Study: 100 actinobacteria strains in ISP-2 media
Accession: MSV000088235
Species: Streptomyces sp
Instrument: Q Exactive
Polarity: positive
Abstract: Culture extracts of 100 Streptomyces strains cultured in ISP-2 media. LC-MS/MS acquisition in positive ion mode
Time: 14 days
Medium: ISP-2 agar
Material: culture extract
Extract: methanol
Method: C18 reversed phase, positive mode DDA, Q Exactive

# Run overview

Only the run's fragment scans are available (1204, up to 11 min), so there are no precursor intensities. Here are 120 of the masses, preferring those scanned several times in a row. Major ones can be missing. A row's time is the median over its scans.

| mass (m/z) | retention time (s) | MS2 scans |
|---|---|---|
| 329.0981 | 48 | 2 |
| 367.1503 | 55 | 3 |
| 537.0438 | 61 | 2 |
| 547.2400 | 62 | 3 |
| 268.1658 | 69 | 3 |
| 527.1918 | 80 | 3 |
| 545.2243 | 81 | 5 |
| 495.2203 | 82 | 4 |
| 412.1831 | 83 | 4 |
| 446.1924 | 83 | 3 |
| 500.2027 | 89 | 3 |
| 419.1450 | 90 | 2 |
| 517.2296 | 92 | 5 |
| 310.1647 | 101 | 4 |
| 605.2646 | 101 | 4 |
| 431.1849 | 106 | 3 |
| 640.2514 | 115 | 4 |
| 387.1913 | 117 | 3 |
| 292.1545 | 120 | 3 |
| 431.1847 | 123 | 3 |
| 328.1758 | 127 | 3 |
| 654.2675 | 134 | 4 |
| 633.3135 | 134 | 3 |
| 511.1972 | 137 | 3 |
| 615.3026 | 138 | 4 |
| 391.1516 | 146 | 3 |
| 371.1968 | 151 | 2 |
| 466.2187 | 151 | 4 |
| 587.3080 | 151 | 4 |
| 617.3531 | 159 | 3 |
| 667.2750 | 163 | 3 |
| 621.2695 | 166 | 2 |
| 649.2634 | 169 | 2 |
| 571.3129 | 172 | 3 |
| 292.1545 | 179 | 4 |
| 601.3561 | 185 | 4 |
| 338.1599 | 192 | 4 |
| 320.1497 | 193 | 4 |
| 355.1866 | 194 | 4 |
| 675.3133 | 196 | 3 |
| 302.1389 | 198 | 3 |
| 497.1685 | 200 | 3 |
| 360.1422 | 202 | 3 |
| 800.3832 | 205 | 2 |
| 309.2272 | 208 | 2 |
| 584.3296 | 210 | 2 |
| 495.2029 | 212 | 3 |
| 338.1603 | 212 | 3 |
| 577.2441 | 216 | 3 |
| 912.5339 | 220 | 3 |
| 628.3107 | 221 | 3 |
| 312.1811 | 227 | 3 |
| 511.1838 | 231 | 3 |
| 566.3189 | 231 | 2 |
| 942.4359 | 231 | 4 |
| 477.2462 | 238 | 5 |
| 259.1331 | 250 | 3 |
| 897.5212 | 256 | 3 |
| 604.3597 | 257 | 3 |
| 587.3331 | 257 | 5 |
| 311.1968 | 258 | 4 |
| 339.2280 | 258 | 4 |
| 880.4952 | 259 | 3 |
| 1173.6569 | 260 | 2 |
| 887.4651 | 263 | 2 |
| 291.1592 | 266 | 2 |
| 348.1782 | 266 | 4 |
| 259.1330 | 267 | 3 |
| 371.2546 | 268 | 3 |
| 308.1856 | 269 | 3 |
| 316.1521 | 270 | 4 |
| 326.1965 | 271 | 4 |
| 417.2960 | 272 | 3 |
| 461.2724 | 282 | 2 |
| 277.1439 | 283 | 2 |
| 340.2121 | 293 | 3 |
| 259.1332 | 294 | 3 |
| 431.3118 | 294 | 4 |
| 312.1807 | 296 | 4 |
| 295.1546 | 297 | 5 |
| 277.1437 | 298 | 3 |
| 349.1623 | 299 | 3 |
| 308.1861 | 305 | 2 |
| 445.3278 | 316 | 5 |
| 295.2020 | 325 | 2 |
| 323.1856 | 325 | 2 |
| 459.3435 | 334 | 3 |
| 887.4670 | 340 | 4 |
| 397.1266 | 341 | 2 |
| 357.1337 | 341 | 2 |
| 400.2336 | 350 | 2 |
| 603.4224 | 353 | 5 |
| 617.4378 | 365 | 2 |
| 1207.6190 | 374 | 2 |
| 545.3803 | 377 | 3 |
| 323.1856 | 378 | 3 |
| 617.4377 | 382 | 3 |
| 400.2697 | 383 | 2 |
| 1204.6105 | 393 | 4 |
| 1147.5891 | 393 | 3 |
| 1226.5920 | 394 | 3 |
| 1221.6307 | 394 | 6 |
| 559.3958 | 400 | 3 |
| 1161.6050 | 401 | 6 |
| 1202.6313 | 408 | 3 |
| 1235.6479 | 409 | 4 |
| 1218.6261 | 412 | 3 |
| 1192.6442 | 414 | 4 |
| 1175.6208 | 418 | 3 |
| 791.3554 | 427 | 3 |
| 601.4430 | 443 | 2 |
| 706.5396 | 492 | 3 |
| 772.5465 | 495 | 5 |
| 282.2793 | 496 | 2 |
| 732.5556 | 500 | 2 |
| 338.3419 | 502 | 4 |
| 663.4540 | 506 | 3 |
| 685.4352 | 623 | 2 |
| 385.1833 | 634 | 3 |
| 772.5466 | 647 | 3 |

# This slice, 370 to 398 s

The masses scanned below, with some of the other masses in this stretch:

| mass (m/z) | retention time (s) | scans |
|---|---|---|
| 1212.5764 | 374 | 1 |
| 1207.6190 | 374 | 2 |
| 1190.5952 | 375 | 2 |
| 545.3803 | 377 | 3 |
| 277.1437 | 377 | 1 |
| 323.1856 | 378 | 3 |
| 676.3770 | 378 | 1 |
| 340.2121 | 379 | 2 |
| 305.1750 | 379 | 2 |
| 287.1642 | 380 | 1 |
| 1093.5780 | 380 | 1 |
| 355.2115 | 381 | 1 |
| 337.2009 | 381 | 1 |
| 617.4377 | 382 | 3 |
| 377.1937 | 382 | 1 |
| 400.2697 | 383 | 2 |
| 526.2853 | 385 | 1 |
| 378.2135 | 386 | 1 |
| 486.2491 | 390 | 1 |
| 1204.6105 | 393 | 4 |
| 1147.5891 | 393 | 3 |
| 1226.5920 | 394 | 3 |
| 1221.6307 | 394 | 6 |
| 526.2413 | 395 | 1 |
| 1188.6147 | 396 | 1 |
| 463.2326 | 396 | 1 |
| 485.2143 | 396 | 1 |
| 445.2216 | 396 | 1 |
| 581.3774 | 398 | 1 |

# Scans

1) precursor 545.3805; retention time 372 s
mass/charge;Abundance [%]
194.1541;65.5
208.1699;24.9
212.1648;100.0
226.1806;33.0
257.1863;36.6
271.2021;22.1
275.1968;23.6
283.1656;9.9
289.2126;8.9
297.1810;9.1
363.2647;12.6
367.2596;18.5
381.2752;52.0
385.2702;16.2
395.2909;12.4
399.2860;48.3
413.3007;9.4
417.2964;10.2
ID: Best ion formula, uncertain: C28H53N2O8+.
Peak formulas, by exact mass:
  194.1541 = C12H20NO+
  208.1699 = C13H22NO+
  212.1648 = C12H22NO2+
  226.1806 = C13H24NO2+
  257.1863 = C13H25N2O3+
  271.2021 = C14H27N2O3+
  275.1968 = C13H27N2O4+
  283.1656 = C14H23N2O4+
  289.2126 = C14H29N2O4+
  297.1810 = C15H25N2O4+
  367.2596 = C20H35N2O4+ (loss of C8H18O4)
  381.2752 = C21H37N2O4+ (loss of C7H16O4)
  385.2702 = C20H37N2O5+ (loss of C8H16O3)
  395.2909 = C22H39N2O4+ (loss of C6H14O4)
  399.2860 = C21H39N2O5+ (loss of C7H14O3)
  413.3007 = C22H41N2O5+ (loss of C6H12O3)
  417.2964 = C21H41N2O6+ (loss of C7H12O2)

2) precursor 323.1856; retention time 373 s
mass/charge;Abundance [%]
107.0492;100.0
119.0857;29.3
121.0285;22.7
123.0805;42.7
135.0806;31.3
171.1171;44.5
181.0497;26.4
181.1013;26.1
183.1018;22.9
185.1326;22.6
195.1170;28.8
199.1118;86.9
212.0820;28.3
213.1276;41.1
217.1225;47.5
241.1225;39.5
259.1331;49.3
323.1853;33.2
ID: C18H27O5+; most likely C18H26O5 as [M+H]+. No structure assigned.
Peak formulas, by exact mass:
  107.0492 = C7H7O+
  119.0857 = C9H11+
  121.0285 = C7H5O2+
  123.0805 = C8H11O+
  135.0806 = C9H11O+ (loss of C9H16O4)
  171.1171 = C13H15+ (loss of C5H12O5)
  181.0497 = C9H9O4+ (loss of C9H18O)
  183.1018 = C10H15O3+ (loss of C8H12O2)
  185.1326 = C14H17+ (loss of C4H10O5)
  195.1170 = C15H15+
  213.1276 = C15H17O+
  217.1225 = C14H17O2+ (loss of C4H10O3)
  241.1225 = C16H17O2+
  259.1331 = C16H19O3+
  323.1853 = C18H27O5+ precursor

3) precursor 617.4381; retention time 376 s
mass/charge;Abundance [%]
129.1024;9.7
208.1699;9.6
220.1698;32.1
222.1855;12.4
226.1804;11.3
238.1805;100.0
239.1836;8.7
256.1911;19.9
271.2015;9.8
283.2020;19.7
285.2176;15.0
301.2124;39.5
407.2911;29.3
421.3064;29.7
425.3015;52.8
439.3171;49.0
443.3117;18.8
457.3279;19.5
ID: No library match. Candidate ion formulas, none certain: C33H57N6O5+, score 0.24. Low-mass fragments fit 129.1024 C6H13N2O+.

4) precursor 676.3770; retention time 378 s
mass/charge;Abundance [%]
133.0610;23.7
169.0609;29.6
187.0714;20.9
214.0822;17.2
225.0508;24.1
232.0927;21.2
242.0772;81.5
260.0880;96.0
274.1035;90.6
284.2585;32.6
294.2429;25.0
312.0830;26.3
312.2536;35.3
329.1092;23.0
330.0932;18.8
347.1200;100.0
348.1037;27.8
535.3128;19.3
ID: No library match. Formula: undetermined. Low-mass fragments fit 169.0609 C7H9N2O3+.

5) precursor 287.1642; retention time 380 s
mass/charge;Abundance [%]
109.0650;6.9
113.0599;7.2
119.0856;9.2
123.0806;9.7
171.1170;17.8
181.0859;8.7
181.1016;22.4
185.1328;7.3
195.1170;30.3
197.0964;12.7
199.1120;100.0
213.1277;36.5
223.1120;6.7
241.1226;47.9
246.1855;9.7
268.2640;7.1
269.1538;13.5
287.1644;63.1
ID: Appears at about the same time as scan 2, and together they fit one molecule, C18H26O5, as [M+H]+ there and [M+H-2H2O]+ here. That would make the ion C18H23O3+.
Peak formulas, by exact mass:
  109.0650 = C7H9O+ (loss of C11H14O2)
  113.0599 = C6H9O2+ (loss of C12H14O)
  119.0856 = C9H11+ (loss of C9H12O3)
  123.0806 = C8H11O+ (loss of C10H12O2)
  171.1170 = C13H15+ (loss of C5H8O3)
  181.0859 = C10H13O3+ (loss of C8H10)
  181.1016 = C14H13+ (loss of C4H10O3)
  185.1328 = C14H17+ (loss of C4H6O3)
  195.1170 = C15H15+ (loss of C3H8O3)
  197.0964 = C14H13O+ (loss of C4H10O2)
  199.1120 = C14H15O+ (loss of C4H8O2)
  213.1277 = C15H17O+ (loss of C3H6O2)
  223.1120 = C16H15O+
  241.1226 = C16H17O2+ (loss of C2H6O)
  269.1538 = C18H21O2+ (loss of H2O)
  287.1644 = C18H23O3+ precursor

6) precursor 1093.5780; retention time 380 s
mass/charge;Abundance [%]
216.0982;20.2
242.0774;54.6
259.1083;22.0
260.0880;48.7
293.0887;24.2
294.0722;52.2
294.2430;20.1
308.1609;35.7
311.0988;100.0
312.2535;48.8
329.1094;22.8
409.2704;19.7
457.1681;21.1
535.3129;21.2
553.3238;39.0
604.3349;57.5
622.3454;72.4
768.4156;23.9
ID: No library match. Formula: undetermined.

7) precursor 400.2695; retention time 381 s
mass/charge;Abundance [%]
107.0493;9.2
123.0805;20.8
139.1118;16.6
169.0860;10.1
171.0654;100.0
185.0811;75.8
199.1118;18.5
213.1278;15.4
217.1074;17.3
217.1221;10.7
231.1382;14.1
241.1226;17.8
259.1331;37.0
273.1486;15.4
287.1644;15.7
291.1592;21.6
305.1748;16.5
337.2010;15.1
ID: C21H38NO6+; most likely C21H34O6 as [M+NH4]+. No structure assigned.
Peak formulas, by exact mass:
  107.0493 = C7H7O+
  123.0805 = C8H11O+
  139.1118 = C9H15O+
  169.0860 = C9H13O3+
  171.0654 = C8H11O4+
  185.0811 = C9H13O4+
  199.1118 = C14H15O+
  213.1278 = C15H17O+
  217.1074 = C10H17O5+ (loss of C11H21NO)
  217.1221 = C14H17O2+
  287.1644 = C18H23O3+
  305.1748 = C18H25O4+
  337.2010 = C19H29O5+

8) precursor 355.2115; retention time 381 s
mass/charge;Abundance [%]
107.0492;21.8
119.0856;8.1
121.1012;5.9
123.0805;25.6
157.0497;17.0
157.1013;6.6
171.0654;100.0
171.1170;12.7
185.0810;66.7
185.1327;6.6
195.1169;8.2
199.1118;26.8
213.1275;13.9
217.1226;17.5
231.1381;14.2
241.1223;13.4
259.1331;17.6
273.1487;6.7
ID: C19H31O6+; most likely C19H30O6 as [M+H]+. No structure assigned.
Peak formulas, by exact mass:
  107.0492 = C7H7O+
  119.0856 = C9H11+
  121.1012 = C9H13+
  123.0805 = C8H11O+
  157.0497 = C7H9O4+ (loss of C12H22O2)
  157.1013 = C12H13+
  171.0654 = C8H11O4+ (loss of C11H20O2)
  171.1170 = C13H15+
  185.0810 = C9H13O4+ (loss of C10H18O2)
  185.1327 = C14H17+
  195.1169 = C15H15+
  241.1223 = C16H17O2+
  259.1331 = C16H19O3+
  273.1487 = C17H21O3+

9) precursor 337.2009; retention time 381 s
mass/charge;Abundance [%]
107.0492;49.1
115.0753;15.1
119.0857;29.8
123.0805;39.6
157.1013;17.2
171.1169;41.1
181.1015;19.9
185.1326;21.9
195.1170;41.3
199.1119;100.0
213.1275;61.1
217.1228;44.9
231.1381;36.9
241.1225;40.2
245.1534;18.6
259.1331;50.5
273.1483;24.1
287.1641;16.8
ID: Elutes with scan 8, and together they fit one molecule, C19H30O6, as [M+H]+ there and [M+H-H2O]+ here. That would make the ion C19H29O5+.
Peak formulas, by exact mass:
  107.0492 = C7H7O+
  115.0753 = C6H11O2+
  119.0857 = C9H11+
  123.0805 = C8H11O+
  157.1013 = C12H13+ (loss of C7H16O5)
  171.1169 = C13H15+ (loss of C6H14O5)
  181.1015 = C14H13+
  185.1326 = C14H17+ (loss of C5H12O5)
  217.1228 = C14H17O2+ (loss of C5H12O3)
  231.1381 = C15H19O2+ (loss of C4H10O3)
  241.1225 = C16H17O2+
  245.1534 = C16H21O2+ (loss of C3H8O3)
  259.1331 = C16H19O3+
  273.1483 = C17H21O3+
  287.1641 = C18H23O3+

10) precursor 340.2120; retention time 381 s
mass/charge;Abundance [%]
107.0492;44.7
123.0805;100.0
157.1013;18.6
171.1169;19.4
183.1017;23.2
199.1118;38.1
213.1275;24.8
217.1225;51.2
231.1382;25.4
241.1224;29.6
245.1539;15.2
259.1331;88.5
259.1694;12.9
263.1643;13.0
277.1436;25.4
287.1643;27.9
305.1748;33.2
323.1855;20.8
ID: Comes out with scan 2, and together they fit one molecule, C18H26O5, as [M+H]+ there and [M+NH4]+ here. The ion is then C18H30NO5+.
Peak formulas, by exact mass:
  107.0492 = C7H7O+
  123.0805 = C8H11O+
  157.1013 = C12H13+
  171.1169 = C13H15+
  183.1017 = C10H15O3+ (loss of C8H15NO2)
  213.1275 = C15H17O+
  231.1382 = C15H19O2+
  241.1224 = C16H17O2+
  245.1539 = C16H21O2+
  259.1331 = C16H19O3+
  259.1694 = C17H23O2+
  263.1643 = C16H23O3+ (loss of C2H7NO2)
  277.1436 = C16H21O4+
  287.1643 = C18H23O3+ (loss of 2 H2O + NH3)
  305.1748 = C18H25O4+ (loss of H2O + NH3)
  323.1855 = C18H27O5+ (loss of NH3)

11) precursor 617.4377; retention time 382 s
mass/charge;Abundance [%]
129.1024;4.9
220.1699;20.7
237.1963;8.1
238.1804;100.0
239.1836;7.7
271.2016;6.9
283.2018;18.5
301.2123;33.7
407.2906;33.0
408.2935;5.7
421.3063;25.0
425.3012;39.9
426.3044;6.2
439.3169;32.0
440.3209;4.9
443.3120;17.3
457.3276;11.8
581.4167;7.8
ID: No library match. Formula: undetermined.

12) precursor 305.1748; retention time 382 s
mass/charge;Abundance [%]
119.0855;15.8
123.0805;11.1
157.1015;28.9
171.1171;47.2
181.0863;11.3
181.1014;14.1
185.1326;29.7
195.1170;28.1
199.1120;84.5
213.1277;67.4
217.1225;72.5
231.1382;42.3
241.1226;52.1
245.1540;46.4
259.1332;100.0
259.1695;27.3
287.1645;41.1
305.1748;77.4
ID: Comes out with scan 2, and together they fit one molecule, C18H26O5, as [M+H]+ there and [M+H-H2O]+ here. The ion is then C18H25O4+.
Peak formulas, by exact mass:
  119.0855 = C9H11+ (loss of C9H14O4)
  123.0805 = C8H11O+ (loss of C10H14O3)
  157.1015 = C12H13+ (loss of C6H12O4)
  171.1171 = C13H15+ (loss of C5H10O4)
  181.0863 = C10H13O3+ (loss of C8H12O)
  185.1326 = C14H17+ (loss of C4H8O4)
  195.1170 = C15H15+
  199.1120 = C14H15O+ (loss of C4H10O3)
  213.1277 = C15H17O+ (loss of C3H8O3)
  217.1225 = C14H17O2+ (loss of C4H8O2)
  231.1382 = C15H19O2+ (loss of C3H6O2)
  241.1226 = C16H17O2+
  245.1540 = C16H21O2+ (loss of C2H4O2)
  259.1332 = C16H19O3+ (loss of C2H6O)
  259.1695 = C17H23O2+ (loss of CH2O2)
  287.1645 = C18H23O3+ (loss of H2O)
  305.1748 = C18H25O4+ precursor

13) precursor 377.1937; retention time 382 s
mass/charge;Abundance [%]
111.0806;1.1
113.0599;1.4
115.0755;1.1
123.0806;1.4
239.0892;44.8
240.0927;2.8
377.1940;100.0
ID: Appears at about the same time as scan 8, and together they fit one molecule, C19H30O6, as [M+H]+ there and [M+Na]+ here. So this ion is probably C19H30NaO6+.
Peak formulas, by exact mass:
  239.0892 = C10H16NaO5+ (loss of C9H14O)
  377.1940 = C19H30NaO6+ precursor

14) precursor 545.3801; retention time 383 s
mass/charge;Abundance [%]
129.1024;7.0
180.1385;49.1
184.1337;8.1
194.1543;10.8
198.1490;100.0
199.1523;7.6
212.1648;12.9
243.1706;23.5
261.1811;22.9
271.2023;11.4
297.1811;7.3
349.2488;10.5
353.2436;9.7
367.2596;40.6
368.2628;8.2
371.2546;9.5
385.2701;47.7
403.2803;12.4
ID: C28H53N2O8+; most likely C28H52N2O8 as [M+H]+. No structure assigned.
Peak formulas, by exact mass:
  129.1024 = C6H13N2O+
  180.1385 = C11H18NO+
  184.1337 = C10H18NO2+
  194.1543 = C12H20NO+
  198.1490 = C11H20NO2+
  212.1648 = C12H22NO2+
  243.1706 = C12H23N2O3+
  261.1811 = C12H25N2O4+
  271.2023 = C14H27N2O3+
  297.1811 = C15H25N2O4+
  353.2436 = C19H33N2O4+ (loss of C9H20O4)
  367.2596 = C20H35N2O4+ (loss of C8H18O4)
  371.2546 = C19H35N2O5+ (loss of C9H18O3)
  385.2701 = C20H37N2O5+ (loss of C8H16O3)
  403.2803 = C20H39N2O6+ (loss of C8H14O2)

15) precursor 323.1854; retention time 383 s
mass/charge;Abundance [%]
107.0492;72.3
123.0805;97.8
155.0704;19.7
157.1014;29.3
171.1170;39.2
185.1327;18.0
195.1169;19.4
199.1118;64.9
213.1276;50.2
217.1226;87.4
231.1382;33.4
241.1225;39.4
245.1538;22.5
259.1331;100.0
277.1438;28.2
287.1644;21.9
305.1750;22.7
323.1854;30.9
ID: Ion formula C18H27O5+; adduct and structure open.
Peak formulas, by exact mass:
  107.0492 = C7H7O+
  123.0805 = C8H11O+
  155.0704 = C8H11O3+ (loss of C10H16O2)
  157.1014 = C12H13+ (loss of C6H14O5)
  171.1170 = C13H15+ (loss of C5H12O5)
  185.1327 = C14H17+ (loss of C4H10O5)
  195.1169 = C15H15+
  213.1276 = C15H17O+
  217.1226 = C14H17O2+ (loss of C4H10O3)
  231.1382 = C15H19O2+ (loss of C3H8O3)
  241.1225 = C16H17O2+
  245.1538 = C16H21O2+ (loss of C2H6O3)
  259.1331 = C16H19O3+
  277.1438 = C16H21O4+ (loss of C2H6O)
  287.1644 = C18H23O3+ (loss of 2 H2O)
  305.1750 = C18H25O4+ (loss of H2O)
  323.1854 = C18H27O5+ precursor

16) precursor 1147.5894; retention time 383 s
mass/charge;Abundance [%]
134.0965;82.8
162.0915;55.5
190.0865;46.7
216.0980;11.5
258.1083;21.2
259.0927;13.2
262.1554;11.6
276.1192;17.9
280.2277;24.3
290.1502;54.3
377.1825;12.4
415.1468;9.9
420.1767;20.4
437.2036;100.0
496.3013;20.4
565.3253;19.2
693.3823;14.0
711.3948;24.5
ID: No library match. Formula: undetermined. Low-mass fragments fit 134.0965 C9H12N+.

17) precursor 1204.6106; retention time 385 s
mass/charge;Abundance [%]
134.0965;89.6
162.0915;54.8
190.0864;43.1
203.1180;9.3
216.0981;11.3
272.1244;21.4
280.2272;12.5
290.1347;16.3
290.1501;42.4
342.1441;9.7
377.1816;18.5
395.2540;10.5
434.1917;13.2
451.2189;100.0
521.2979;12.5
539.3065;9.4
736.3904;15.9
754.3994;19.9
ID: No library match. Formula: undetermined. Low-mass fragments fit 134.0965 C9H12N+.

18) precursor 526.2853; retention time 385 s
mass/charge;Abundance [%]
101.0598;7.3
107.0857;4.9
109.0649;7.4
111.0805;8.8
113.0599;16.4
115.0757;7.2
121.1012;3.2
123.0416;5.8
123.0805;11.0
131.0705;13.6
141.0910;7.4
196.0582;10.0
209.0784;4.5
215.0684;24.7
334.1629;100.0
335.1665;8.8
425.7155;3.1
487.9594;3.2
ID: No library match. Formula: undetermined. Low-mass fragments fit 131.0705 C6H11O3+, 115.0757 C6H11O2+, 113.0599 C6H9O2+, 109.0649 C7H9O+.

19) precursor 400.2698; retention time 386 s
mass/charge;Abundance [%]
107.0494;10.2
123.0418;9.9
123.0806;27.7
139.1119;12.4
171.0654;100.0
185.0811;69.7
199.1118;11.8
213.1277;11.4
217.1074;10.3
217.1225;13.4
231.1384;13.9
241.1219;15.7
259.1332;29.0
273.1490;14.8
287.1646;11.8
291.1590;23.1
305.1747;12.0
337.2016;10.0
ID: C21H38NO6+; most likely C21H34O6 as [M+NH4]+. No structure assigned.
Peak formulas, by exact mass:
  107.0494 = C7H7O+
  123.0806 = C8H11O+
  139.1119 = C9H15O+
  171.0654 = C8H11O4+
  185.0811 = C9H13O4+
  199.1118 = C14H15O+
  213.1277 = C15H17O+
  217.1074 = C10H17O5+ (loss of C11H21NO)
  217.1225 = C14H17O2+
  287.1646 = C18H23O3+
  305.1747 = C18H25O4+
  337.2016 = C19H29O5+

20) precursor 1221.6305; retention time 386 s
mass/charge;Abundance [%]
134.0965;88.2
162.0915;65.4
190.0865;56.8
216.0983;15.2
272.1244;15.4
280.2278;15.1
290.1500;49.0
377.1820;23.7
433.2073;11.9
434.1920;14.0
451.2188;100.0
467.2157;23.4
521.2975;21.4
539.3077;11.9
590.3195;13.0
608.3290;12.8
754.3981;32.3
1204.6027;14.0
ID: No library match. Formula: undetermined. Mass differences fit NH3 to 1204.6027. Low-mass fragments fit 134.0965 C9H12N+.

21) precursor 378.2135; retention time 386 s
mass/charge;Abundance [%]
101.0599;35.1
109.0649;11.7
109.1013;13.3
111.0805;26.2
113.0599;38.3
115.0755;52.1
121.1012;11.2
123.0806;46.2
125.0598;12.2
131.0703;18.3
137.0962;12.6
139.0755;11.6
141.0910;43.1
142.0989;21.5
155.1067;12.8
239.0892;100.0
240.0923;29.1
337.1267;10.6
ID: Best ion formula, uncertain: C17H32NO8+.
Peak formulas, by exact mass:
  101.0599 = C5H9O2+
  109.0649 = C7H9O+
  109.1013 = C8H13+
  111.0805 = C7H11O+
  113.0599 = C6H9O2+
  115.0755 = C6H11O2+
  121.1012 = C9H13+
  123.0806 = C8H11O+
  125.0598 = C7H9O2+
  131.0703 = C6H11O3+
  137.0962 = C9H13O+
  139.0755 = C8H11O2+
  141.0910 = C8H13O2+
  155.1067 = C9H15O2+

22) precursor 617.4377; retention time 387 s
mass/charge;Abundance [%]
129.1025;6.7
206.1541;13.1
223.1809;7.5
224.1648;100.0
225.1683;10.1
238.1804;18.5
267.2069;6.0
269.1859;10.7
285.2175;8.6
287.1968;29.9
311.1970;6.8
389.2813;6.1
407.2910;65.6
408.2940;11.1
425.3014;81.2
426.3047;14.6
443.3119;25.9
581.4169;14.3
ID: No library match. Candidate ion formulas, none certain: C33H57N6O5+, score 0.17. Mass differences fit 2 H2O to 581.4169. Low-mass fragments fit 129.1025 C6H13N2O+.

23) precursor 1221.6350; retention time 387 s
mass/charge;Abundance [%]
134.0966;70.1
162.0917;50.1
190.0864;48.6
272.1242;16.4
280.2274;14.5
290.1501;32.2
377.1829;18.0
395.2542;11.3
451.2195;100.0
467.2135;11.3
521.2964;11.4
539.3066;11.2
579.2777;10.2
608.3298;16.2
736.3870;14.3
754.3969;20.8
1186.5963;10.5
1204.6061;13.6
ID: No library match. Formula: undetermined. Mass differences fit NH3 to 1204.6061, H2O + NH3 to 1186.5963. Low-mass fragments fit 134.0966 C9H12N+.

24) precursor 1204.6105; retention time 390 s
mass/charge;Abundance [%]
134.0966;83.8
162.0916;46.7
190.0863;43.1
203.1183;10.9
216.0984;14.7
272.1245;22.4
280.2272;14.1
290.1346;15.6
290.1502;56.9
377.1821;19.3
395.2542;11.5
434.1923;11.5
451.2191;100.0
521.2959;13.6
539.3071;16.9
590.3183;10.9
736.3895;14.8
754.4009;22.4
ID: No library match. Formula: undetermined. Low-mass fragments fit 134.0966 C9H12N+.

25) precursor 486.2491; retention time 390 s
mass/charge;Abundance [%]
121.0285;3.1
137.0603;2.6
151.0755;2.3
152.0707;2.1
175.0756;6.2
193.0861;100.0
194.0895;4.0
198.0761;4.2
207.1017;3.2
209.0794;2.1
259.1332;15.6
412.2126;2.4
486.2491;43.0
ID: Best ion formula, uncertain: C27H36NO7+.
Peak formulas, by exact mass:
  175.0756 = C11H11O2+
  193.0861 = C11H13O3+
  198.0761 = C9H12NO4+
  259.1332 = C16H19O3+
  486.2491 = C27H36NO7+ precursor

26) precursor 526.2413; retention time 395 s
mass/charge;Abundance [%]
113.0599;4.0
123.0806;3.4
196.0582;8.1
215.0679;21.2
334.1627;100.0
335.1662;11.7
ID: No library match. Candidate ion formulas, none certain: C27H37NNaO8+, score 0.48.

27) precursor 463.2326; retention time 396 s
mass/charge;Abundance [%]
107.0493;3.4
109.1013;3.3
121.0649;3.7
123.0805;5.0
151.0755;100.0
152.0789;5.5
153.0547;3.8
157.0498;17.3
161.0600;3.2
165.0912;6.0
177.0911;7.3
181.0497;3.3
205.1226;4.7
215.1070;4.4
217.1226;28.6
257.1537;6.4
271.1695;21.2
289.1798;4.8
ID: Best ion formula, uncertain: C25H35O8+.
Peak formulas, by exact mass:
  123.0805 = C8H11O+
  151.0755 = C9H11O2+
  157.0498 = C7H9O4+
  165.0912 = C10H13O2+
  177.0911 = C11H13O2+
  205.1226 = C13H17O2+
  215.1070 = C14H15O2+
  217.1226 = C14H17O2+
  257.1537 = C17H21O2+
  271.1695 = C18H23O2+ (loss of C7H12O6)
  289.1798 = C18H25O3+ (loss of C7H10O5)

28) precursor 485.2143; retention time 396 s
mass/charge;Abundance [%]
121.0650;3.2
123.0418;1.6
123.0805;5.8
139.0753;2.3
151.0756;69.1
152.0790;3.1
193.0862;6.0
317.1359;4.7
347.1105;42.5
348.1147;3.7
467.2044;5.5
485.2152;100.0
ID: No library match. Formula: undetermined.

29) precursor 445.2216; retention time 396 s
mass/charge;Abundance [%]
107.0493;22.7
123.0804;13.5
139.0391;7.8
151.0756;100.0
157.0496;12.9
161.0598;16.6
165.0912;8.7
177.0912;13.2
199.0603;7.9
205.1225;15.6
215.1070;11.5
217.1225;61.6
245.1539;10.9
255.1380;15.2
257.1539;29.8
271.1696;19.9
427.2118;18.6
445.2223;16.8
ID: Ion formula C25H33O7+; adduct and structure open.
Peak formulas, by exact mass:
  107.0493 = C7H7O+
  123.0804 = C8H11O+
  139.0391 = C7H7O3+
  151.0756 = C9H11O2+
  157.0496 = C7H9O4+
  161.0598 = C10H9O2+
  165.0912 = C10H13O2+
  177.0912 = C11H13O2+
  199.0603 = C9H11O5+
  205.1225 = C13H17O2+
  215.1070 = C14H15O2+
  217.1225 = C14H17O2+
  245.1539 = C16H21O2+
  255.1380 = C17H19O2+ (loss of C8H14O5)
  257.1539 = C17H21O2+ (loss of C8H12O5)
  271.1696 = C18H23O2+ (loss of C7H10O5)
  427.2118 = C25H31O6+ (loss of H2O)
  445.2223 = C25H33O7+ precursor

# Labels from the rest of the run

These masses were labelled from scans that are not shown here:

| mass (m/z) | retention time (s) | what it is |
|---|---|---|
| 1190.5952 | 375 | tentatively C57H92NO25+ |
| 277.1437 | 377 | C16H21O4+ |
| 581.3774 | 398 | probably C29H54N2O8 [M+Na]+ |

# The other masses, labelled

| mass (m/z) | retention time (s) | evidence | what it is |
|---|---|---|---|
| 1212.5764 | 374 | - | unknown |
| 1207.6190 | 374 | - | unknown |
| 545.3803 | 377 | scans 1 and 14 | probably C28H52N2O8 [M+H]+ |
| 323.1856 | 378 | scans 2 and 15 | probably C18H26O5 [M+H]+ |
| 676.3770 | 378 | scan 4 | unknown |
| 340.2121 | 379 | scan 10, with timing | probably [M+NH4]+ of the molecule that gives 323.1856 (C18H26O5) |
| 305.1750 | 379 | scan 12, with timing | probably [M+H-H2O]+ of the molecule that gives 323.1856 (C18H26O5) |
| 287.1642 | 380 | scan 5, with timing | probably [M+H-2H2O]+ of the molecule that gives 323.1856 (C18H26O5) |
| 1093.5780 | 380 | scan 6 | unknown |
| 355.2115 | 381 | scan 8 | probably C19H30O6 [M+H]+ |
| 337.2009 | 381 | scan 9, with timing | probably [M+H-H2O]+ of the molecule that gives 355.2115 (C19H30O6) |
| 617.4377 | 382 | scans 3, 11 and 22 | unknown |
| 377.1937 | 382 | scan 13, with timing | probably [M+Na]+ of the molecule that gives 355.2115 (C19H30O6) |
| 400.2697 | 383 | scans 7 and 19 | probably C21H34O6 [M+NH4]+ |
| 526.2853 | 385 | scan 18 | unknown |
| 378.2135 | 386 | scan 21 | tentatively C17H32NO8+ |
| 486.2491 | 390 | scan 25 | tentatively C27H36NO7+ |
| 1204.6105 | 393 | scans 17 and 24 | unknown |
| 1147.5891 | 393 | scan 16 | unknown |
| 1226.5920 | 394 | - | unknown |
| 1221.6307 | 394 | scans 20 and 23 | unknown |
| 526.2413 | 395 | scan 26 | unknown |
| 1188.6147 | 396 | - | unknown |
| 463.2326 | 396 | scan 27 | tentatively C25H35O8+ |
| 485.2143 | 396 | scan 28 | unknown |
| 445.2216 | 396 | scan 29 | C25H33O7+ |

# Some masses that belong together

- At 378 s, 4 masses probably come from one molecule, C18H26O5: 323.1856 [M+H]+, 340.2121 [M+NH4]+, 305.1750 [M+H-H2O]+ and 287.1642 [M+H-2H2O]+.
- At 381 s, 3 masses probably come from one molecule, C19H30O6: 355.2115 [M+H]+, 377.1937 [M+Na]+ and 337.2009 [M+H-H2O]+.